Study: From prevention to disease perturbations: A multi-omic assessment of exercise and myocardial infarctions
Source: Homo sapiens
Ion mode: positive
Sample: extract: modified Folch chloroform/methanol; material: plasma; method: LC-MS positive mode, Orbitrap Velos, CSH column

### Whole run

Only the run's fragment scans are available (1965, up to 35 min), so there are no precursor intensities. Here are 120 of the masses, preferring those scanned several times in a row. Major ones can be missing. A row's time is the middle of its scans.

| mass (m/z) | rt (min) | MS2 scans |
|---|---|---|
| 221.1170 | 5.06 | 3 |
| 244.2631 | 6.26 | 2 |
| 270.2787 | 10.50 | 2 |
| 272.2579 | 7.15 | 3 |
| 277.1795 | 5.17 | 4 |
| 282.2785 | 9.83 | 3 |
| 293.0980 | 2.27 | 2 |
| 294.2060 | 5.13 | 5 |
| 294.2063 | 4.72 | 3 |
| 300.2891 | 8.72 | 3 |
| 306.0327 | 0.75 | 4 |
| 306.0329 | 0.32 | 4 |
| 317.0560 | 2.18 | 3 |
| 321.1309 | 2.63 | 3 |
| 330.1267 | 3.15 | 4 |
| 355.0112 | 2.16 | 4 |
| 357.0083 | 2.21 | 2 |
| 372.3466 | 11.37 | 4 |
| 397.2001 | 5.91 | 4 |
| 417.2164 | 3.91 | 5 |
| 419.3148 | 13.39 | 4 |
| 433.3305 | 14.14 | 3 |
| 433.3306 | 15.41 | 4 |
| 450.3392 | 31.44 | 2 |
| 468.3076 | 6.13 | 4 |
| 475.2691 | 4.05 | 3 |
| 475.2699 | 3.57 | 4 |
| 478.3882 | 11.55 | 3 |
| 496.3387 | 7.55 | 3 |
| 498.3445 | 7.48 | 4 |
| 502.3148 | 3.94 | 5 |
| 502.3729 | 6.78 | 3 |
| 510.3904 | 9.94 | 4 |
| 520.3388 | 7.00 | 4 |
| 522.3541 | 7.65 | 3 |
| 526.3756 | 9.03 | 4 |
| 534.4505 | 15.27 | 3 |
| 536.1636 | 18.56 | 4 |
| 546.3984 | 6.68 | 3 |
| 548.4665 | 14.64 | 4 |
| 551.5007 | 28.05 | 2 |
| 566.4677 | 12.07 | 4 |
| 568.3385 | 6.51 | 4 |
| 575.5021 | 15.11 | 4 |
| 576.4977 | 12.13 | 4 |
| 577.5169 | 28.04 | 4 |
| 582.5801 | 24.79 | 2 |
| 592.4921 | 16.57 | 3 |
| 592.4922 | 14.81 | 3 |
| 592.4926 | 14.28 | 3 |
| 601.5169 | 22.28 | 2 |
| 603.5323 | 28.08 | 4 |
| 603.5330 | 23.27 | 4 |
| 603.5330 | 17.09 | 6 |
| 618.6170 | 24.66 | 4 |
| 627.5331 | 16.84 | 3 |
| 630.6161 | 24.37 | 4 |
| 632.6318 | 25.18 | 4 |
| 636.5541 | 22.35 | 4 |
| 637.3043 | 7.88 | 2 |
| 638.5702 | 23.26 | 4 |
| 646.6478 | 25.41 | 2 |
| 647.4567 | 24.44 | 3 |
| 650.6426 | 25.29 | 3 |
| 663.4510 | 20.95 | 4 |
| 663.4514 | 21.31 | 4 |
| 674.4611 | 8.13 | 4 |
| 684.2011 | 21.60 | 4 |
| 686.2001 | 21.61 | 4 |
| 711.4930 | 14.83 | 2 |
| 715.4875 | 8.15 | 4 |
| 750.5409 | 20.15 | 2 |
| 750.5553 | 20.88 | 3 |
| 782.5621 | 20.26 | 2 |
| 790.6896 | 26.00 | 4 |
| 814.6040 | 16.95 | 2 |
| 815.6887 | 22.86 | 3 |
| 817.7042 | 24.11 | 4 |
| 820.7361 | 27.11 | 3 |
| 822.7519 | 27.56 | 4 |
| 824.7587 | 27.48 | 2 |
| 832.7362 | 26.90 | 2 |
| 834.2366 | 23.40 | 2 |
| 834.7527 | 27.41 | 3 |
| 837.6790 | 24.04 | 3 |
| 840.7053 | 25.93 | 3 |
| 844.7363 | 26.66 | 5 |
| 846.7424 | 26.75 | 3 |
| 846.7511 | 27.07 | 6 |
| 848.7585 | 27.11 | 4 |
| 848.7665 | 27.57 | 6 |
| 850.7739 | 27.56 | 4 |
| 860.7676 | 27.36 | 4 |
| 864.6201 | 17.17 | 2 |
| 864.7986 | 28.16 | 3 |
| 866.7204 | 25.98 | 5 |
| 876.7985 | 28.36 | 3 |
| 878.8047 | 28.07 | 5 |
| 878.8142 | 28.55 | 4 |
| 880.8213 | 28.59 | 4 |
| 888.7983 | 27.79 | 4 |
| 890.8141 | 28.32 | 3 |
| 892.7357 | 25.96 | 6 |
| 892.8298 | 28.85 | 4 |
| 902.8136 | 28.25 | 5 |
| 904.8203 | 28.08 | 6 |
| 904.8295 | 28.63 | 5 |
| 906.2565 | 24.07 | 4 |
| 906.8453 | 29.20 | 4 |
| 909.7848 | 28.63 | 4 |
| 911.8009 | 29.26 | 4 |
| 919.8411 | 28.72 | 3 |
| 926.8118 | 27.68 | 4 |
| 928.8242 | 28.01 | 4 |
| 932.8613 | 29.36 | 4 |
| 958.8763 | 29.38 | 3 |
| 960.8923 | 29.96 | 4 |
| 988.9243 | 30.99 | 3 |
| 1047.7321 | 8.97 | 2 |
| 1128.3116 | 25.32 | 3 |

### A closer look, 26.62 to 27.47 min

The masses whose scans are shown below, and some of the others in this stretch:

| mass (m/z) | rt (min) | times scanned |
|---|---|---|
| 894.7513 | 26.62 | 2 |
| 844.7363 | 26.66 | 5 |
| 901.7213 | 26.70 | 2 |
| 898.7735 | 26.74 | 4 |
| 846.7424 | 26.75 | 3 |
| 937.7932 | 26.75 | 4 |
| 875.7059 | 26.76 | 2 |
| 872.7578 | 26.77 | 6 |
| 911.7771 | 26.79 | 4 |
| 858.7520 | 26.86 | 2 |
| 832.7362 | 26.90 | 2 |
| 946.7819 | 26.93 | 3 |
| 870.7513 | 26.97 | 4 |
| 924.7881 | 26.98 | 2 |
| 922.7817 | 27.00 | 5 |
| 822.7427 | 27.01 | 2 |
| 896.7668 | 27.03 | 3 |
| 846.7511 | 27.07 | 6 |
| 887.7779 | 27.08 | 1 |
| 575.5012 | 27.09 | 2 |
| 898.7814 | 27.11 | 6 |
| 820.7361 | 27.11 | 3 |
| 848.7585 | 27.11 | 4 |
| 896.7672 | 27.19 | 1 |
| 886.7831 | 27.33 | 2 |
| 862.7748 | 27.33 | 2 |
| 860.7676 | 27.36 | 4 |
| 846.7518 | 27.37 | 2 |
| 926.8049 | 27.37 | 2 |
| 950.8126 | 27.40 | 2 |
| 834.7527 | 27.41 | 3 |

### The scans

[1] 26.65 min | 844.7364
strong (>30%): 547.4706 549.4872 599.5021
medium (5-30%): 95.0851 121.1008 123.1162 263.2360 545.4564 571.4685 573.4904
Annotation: Lipid: TG 50:4 (C53H94O6, [M+NH4]+).
Assigned peaks: 95.0851 = C7H11+; 121.1008 = C9H13+; 123.1162 = C9H15+; 263.2360 = C18H31O+; 545.4564 = C35H61O4+; 547.4706 = C35H63O4+; 549.4872 = C35H65O4+; 599.5021 = C39H67O4+

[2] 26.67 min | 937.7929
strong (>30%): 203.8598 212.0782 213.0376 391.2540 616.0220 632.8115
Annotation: Best ion formula, uncertain: C59H105N2O6+. Another ion of the same compound would help confirm this.

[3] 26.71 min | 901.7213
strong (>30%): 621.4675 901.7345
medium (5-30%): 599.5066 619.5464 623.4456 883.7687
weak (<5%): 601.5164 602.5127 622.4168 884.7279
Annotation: Composition C57H98NaO6+; not identified further. This scan alone may not settle the call.

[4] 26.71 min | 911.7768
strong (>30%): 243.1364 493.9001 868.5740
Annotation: Best ion formula, uncertain: C57H103N2O6+. Another ion of the same compound would help confirm this.

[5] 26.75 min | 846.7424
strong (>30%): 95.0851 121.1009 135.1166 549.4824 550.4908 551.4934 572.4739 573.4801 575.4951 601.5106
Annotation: Composition C53H98NO6+; not identified further. What was isolated is the M+2 isotope of that ion.

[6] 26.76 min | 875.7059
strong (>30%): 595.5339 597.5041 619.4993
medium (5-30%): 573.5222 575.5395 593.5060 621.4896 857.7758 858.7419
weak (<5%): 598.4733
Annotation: Composition C55H96NaO6+; not identified further. This scan alone may not settle the call.

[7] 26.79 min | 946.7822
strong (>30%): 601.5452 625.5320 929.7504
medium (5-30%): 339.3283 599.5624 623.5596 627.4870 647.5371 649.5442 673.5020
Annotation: Best ion formula, uncertain: C61H104NO6+. Likely class: Glycerolipids.
Assigned peaks: 599.5624 = C37H75O5+; 601.5452 = C39H71NO3+•; 623.5596 = C39H75O5+; 625.5320 = C45H69O+; 647.5371 = C44H71O3+; 649.5442 = C43H71NO3+•

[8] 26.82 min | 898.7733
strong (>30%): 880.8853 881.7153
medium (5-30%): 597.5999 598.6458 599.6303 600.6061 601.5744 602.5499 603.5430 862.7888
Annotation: Best ion formula, uncertain: C57H102NO6+. What was isolated is the M+2 isotope of that ion.

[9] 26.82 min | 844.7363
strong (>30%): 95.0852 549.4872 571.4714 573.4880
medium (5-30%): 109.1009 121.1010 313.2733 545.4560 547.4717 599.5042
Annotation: [M+NH4]+ of TG 50:4, C53H94O6 (rule-based lipid annotation).
Assigned peaks: 95.0852 = C7H11+; 109.1009 = C8H13+; 121.1010 = C9H13+; 313.2733 = C19H37O3+; 545.4560 = C35H61O4+; 547.4717 = C35H63O4+; 549.4872 = C35H65O4+; 571.4714 = C37H63O4+; 573.4880 = C37H65O4+; 599.5042 = C39H67O4+

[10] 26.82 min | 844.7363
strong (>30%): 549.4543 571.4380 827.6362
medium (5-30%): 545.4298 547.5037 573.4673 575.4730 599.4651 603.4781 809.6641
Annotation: Best ion formula, uncertain: C53H98NO6+. Some main peaks are unassigned, so the spectrum may be mixed.

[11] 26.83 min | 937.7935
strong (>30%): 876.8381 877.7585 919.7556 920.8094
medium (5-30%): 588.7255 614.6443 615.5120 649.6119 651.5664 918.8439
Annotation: Composition C59H105N2O6+; not identified further. Another ion of the same compound would help confirm this.

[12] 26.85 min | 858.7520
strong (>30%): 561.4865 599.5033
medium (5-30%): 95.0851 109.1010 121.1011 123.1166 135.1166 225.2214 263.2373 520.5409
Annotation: triacylglycerol; TG 51:4; C54H96O6; [M+NH4]+.
Assigned peaks: 95.0851 = C7H11+; 109.1010 = C8H13+; 121.1011 = C9H13+; 123.1166 = C9H15+; 135.1166 = C10H15+; 225.2214 = C15H29O+; 263.2373 = C18H31O+; 561.4865 = C36H65O4+; 599.5033 = C39H67O4+

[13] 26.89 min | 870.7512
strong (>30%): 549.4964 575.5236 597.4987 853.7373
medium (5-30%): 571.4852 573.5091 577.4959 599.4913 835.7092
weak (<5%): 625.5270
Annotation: Best ion formula, uncertain: C55H100NO6+.

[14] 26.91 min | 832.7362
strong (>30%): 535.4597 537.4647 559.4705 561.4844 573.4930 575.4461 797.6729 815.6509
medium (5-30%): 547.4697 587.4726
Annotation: Best ion formula, uncertain: C52H98NO6+. Some main peaks are unassigned, so the spectrum may be mixed.

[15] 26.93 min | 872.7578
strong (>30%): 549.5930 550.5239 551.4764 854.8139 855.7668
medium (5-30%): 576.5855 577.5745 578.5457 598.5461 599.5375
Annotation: Best ion formula, uncertain: C55H100NO6+. What was isolated is the M+2 isotope of that ion.

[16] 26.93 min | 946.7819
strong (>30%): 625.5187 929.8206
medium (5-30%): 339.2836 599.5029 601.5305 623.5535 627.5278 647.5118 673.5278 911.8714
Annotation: Best ion formula, uncertain: C61H104NO6+.
Assigned peaks: 599.5029 = C39H67O4+; 623.5535 = C46H71+; 625.5187 = C41H69O4+; 647.5118 = C39H69NO6+•

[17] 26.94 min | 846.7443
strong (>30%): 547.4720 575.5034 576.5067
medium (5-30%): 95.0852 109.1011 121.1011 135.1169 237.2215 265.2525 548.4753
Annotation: Best ion formula, uncertain: C53H98NO6+.

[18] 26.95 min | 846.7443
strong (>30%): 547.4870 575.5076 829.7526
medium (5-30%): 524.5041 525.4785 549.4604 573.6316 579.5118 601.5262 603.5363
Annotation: Best ion formula, uncertain: C53H98NO6+. What was isolated is the M+2 isotope of that ion.

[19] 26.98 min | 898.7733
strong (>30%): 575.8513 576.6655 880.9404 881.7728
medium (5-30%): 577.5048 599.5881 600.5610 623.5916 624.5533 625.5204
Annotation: Best ion formula, uncertain: C57H102NO6+. What was isolated is the M+2 isotope of that ion.

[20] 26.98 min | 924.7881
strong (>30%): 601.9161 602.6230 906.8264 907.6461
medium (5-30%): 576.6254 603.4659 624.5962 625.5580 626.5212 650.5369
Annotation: Best ion formula, uncertain: C59H104NO6+. What was isolated is the M+2 isotope of that ion.

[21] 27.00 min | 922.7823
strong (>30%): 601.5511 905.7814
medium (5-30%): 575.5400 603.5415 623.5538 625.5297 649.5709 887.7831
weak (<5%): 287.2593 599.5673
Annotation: Best ion formula, uncertain: C59H104NO6+.

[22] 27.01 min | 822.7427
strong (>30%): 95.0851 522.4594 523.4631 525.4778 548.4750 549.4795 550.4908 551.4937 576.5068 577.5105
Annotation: Composition C51H98NO6+; not identified further. What was isolated is the M+2 isotope of that ion.

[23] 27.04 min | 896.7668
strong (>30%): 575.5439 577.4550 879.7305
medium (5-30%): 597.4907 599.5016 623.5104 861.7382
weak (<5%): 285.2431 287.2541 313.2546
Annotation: Composition C57H102NO6+; not identified further.
Assigned peaks: 575.5439 = C41H69N+•; 599.5016 = C39H67O4+; 623.5104 = C37H69NO6+•

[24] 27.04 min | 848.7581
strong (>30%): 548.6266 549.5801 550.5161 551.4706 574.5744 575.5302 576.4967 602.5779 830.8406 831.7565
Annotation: Best ion formula, uncertain: C53H100NO6+. What was isolated is the M+2 isotope of that ion.

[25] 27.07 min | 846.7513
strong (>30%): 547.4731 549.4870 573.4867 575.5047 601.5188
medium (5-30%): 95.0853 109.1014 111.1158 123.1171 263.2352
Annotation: Lipid: TG 50:3 (C53H96O6, [M+NH4]+).
Assigned peaks: 95.0853 = C7H11+; 109.1014 = C8H13+; 111.1158 = C8H15+; 123.1171 = C9H15+; 547.4731 = C35H63O4+; 549.4870 = C35H65O4+; 573.4867 = C37H65O4+; 575.5047 = C37H67O4+; 601.5188 = C39H69O4+

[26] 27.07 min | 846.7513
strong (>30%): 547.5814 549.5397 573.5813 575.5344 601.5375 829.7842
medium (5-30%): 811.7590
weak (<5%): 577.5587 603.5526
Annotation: Best ion formula, uncertain: C53H100NO6+.

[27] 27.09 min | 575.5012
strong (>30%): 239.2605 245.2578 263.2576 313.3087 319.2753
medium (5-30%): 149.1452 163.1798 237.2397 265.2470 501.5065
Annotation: Best ion formula, uncertain: C37H67O4+. This scan alone may not settle the call. Some main peaks are unassigned, so the spectrum may be mixed.

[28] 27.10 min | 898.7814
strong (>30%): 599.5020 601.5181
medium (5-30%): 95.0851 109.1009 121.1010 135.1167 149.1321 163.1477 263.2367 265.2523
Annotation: triacylglycerol; TG 54:5; C57H100O6; [M+NH4]+.
Assigned peaks: 95.0851 = C7H11+; 109.1009 = C8H13+; 121.1010 = C9H13+; 135.1167 = C10H15+; 149.1321 = C11H17+; 163.1477 = C12H19+; 263.2367 = C18H31O+; 265.2523 = C18H33O+; 599.5020 = C39H67O4+; 601.5181 = C39H69O4+

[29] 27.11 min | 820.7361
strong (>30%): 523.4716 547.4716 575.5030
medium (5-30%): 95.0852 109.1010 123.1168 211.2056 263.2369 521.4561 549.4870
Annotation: triacylglycerol; TG 48:2; C51H94O6; [M+NH4]+.
Assigned peaks: 95.0852 = C7H11+; 109.1010 = C8H13+; 123.1168 = C9H15+; 211.2056 = C14H27O+; 263.2369 = C18H31O+; 521.4561 = C33H61O4+; 523.4716 = C33H63O4+; 547.4716 = C35H63O4+; 549.4870 = C35H65O4+; 575.5030 = C37H67O4+

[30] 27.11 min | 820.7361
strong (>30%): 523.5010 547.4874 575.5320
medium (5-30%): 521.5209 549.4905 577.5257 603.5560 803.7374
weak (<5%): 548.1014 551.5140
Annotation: Best ion formula, uncertain: C51H98NO6+. This scan alone may not settle the call.

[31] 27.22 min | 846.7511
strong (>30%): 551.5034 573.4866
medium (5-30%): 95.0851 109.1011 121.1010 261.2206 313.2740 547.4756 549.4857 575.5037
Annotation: Lipid: TG 50:3 (C53H96O6, [M+NH4]+).
Assigned peaks: 95.0851 = C7H11+; 109.1011 = C8H13+; 121.1010 = C9H13+; 261.2206 = C18H29O+; 313.2740 = C19H37O3+; 549.4857 = C35H65O4+; 551.5034 = C35H67O4+; 573.4866 = C37H65O4+; 575.5037 = C37H67O4+

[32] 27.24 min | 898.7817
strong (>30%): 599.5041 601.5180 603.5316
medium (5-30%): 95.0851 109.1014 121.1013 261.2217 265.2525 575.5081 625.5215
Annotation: triacylglycerol; TG 54:5; C57H100O6; [M+NH4]+.
Assigned peaks: 95.0851 = C7H11+; 109.1014 = C8H13+; 121.1013 = C9H13+; 261.2217 = C18H29O+; 265.2525 = C18H33O+; 599.5041 = C39H67O4+; 601.5180 = C39H69O4+; 603.5316 = C39H71O4+

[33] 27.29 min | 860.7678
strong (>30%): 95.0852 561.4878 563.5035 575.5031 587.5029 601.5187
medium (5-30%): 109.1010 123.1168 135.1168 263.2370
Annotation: Level 3: TG 51:3 | C54H98O6 | [M+NH4]+.
Assigned peaks: 95.0852 = C7H11+; 109.1010 = C8H13+; 123.1168 = C9H15+; 135.1168 = C10H15+; 263.2370 = C18H31O+; 561.4878 = C36H65O4+; 563.5035 = C36H67O4+; 575.5031 = C37H67O4+; 587.5029 = C38H67O4+; 601.5187 = C39H69O4+

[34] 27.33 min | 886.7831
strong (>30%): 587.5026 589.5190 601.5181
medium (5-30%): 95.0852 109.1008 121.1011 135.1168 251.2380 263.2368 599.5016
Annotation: Lipid: TG 53:4 (C56H100O6, [M+NH4]+).
Assigned peaks: 95.0852 = C7H11+; 109.1008 = C8H13+; 121.1011 = C9H13+; 135.1168 = C10H15+; 263.2368 = C18H31O+; 587.5026 = C38H67O4+; 589.5190 = C38H69O4+; 599.5016 = C39H67O4+; 601.5181 = C39H69O4+

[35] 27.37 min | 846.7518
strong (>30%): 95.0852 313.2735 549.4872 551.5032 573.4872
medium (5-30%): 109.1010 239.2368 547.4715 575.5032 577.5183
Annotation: triacylglycerol; TG 50:3; C53H96O6; [M+NH4]+.
Assigned peaks: 95.0852 = C7H11+; 109.1010 = C8H13+; 239.2368 = C16H31O+; 313.2735 = C19H37O3+; 547.4715 = C35H63O4+; 549.4872 = C35H65O4+; 551.5032 = C35H67O4+; 573.4872 = C37H65O4+; 575.5032 = C37H67O4+; 577.5183 = C37H69O4+

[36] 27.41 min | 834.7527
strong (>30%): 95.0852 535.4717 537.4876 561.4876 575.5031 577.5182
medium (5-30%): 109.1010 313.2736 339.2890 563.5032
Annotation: [M+NH4]+ of TG 49:2, C52H96O6 (rule-based lipid annotation).
Assigned peaks: 95.0852 = C7H11+; 109.1010 = C8H13+; 313.2736 = C19H37O3+; 339.2890 = C21H39O3+; 535.4717 = C34H63O4+; 537.4876 = C34H65O4+; 561.4876 = C36H65O4+; 563.5032 = C36H67O4+; 575.5031 = C37H67O4+; 577.5182 = C37H69O4+

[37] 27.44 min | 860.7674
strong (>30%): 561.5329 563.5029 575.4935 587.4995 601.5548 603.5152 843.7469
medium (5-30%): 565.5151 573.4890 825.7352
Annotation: Level 3: TG 51:3 | C54H98O6 | [M+NH4]+.
Assigned peaks: 563.5029 = C36H67O4+; 573.4890 = C37H65O4+; 601.5548 = C40H73O3+; 825.7352 = C54H97O5+ (loss of H2O + NH3); 843.7469 = C54H99O6+ (loss of NH3)

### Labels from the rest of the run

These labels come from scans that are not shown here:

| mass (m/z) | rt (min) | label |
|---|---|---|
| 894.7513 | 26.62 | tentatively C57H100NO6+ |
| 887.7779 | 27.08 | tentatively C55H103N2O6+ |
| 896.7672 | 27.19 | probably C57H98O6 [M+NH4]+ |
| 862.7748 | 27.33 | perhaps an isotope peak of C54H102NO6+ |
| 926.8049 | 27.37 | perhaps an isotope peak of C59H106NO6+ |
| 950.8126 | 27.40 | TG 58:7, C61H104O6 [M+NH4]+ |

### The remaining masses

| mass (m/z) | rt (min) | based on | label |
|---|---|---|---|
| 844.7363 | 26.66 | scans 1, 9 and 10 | TG 50:4, C53H94O6 [M+NH4]+ |
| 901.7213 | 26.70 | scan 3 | probably C57H98NaO6+ |
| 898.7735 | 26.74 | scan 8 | perhaps an isotope peak of C57H102NO6+ |
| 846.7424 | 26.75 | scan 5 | perhaps an isotope peak of C53H98NO6+ |
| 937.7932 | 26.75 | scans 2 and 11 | tentatively C59H105N2O6+ |
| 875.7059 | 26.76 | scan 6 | probably C55H96NaO6+ |
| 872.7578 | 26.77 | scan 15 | perhaps an isotope peak of C55H100NO6+ |
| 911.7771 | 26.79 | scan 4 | tentatively C57H103N2O6+ |
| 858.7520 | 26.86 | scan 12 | TG 51:4, C54H96O6 [M+NH4]+ |
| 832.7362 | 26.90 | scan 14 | tentatively C52H98NO6+ (the spectrum may be mixed) |
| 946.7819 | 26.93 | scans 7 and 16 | tentatively C61H104NO6+ |
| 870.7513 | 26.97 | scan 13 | tentatively C55H100NO6+ |
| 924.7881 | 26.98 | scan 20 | perhaps an isotope peak of C59H104NO6+ |
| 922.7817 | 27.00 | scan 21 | tentatively C59H104NO6+ |
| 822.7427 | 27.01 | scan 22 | perhaps an isotope peak of C51H98NO6+ |
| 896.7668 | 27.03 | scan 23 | C57H102NO6+ |
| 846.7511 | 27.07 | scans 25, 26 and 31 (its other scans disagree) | TG 50:3, C53H96O6 [M+NH4]+ |
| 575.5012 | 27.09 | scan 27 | tentatively C37H67O4+ (the spectrum may be mixed) |
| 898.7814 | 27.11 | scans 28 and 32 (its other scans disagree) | TG 54:5, C57H100O6 [M+NH4]+ |
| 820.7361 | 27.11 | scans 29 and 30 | TG 48:2, C51H94O6 [M+NH4]+ |
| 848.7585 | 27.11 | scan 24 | perhaps an isotope peak of C53H100NO6+ |
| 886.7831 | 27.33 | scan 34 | TG 53:4, C56H100O6 [M+NH4]+ |
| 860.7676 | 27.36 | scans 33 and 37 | TG 51:3, C54H98O6 [M+NH4]+ |
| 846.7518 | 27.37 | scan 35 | TG 50:3, C53H96O6 [M+NH4]+ |
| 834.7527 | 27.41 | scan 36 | TG 49:2, C52H96O6 [M+NH4]+ |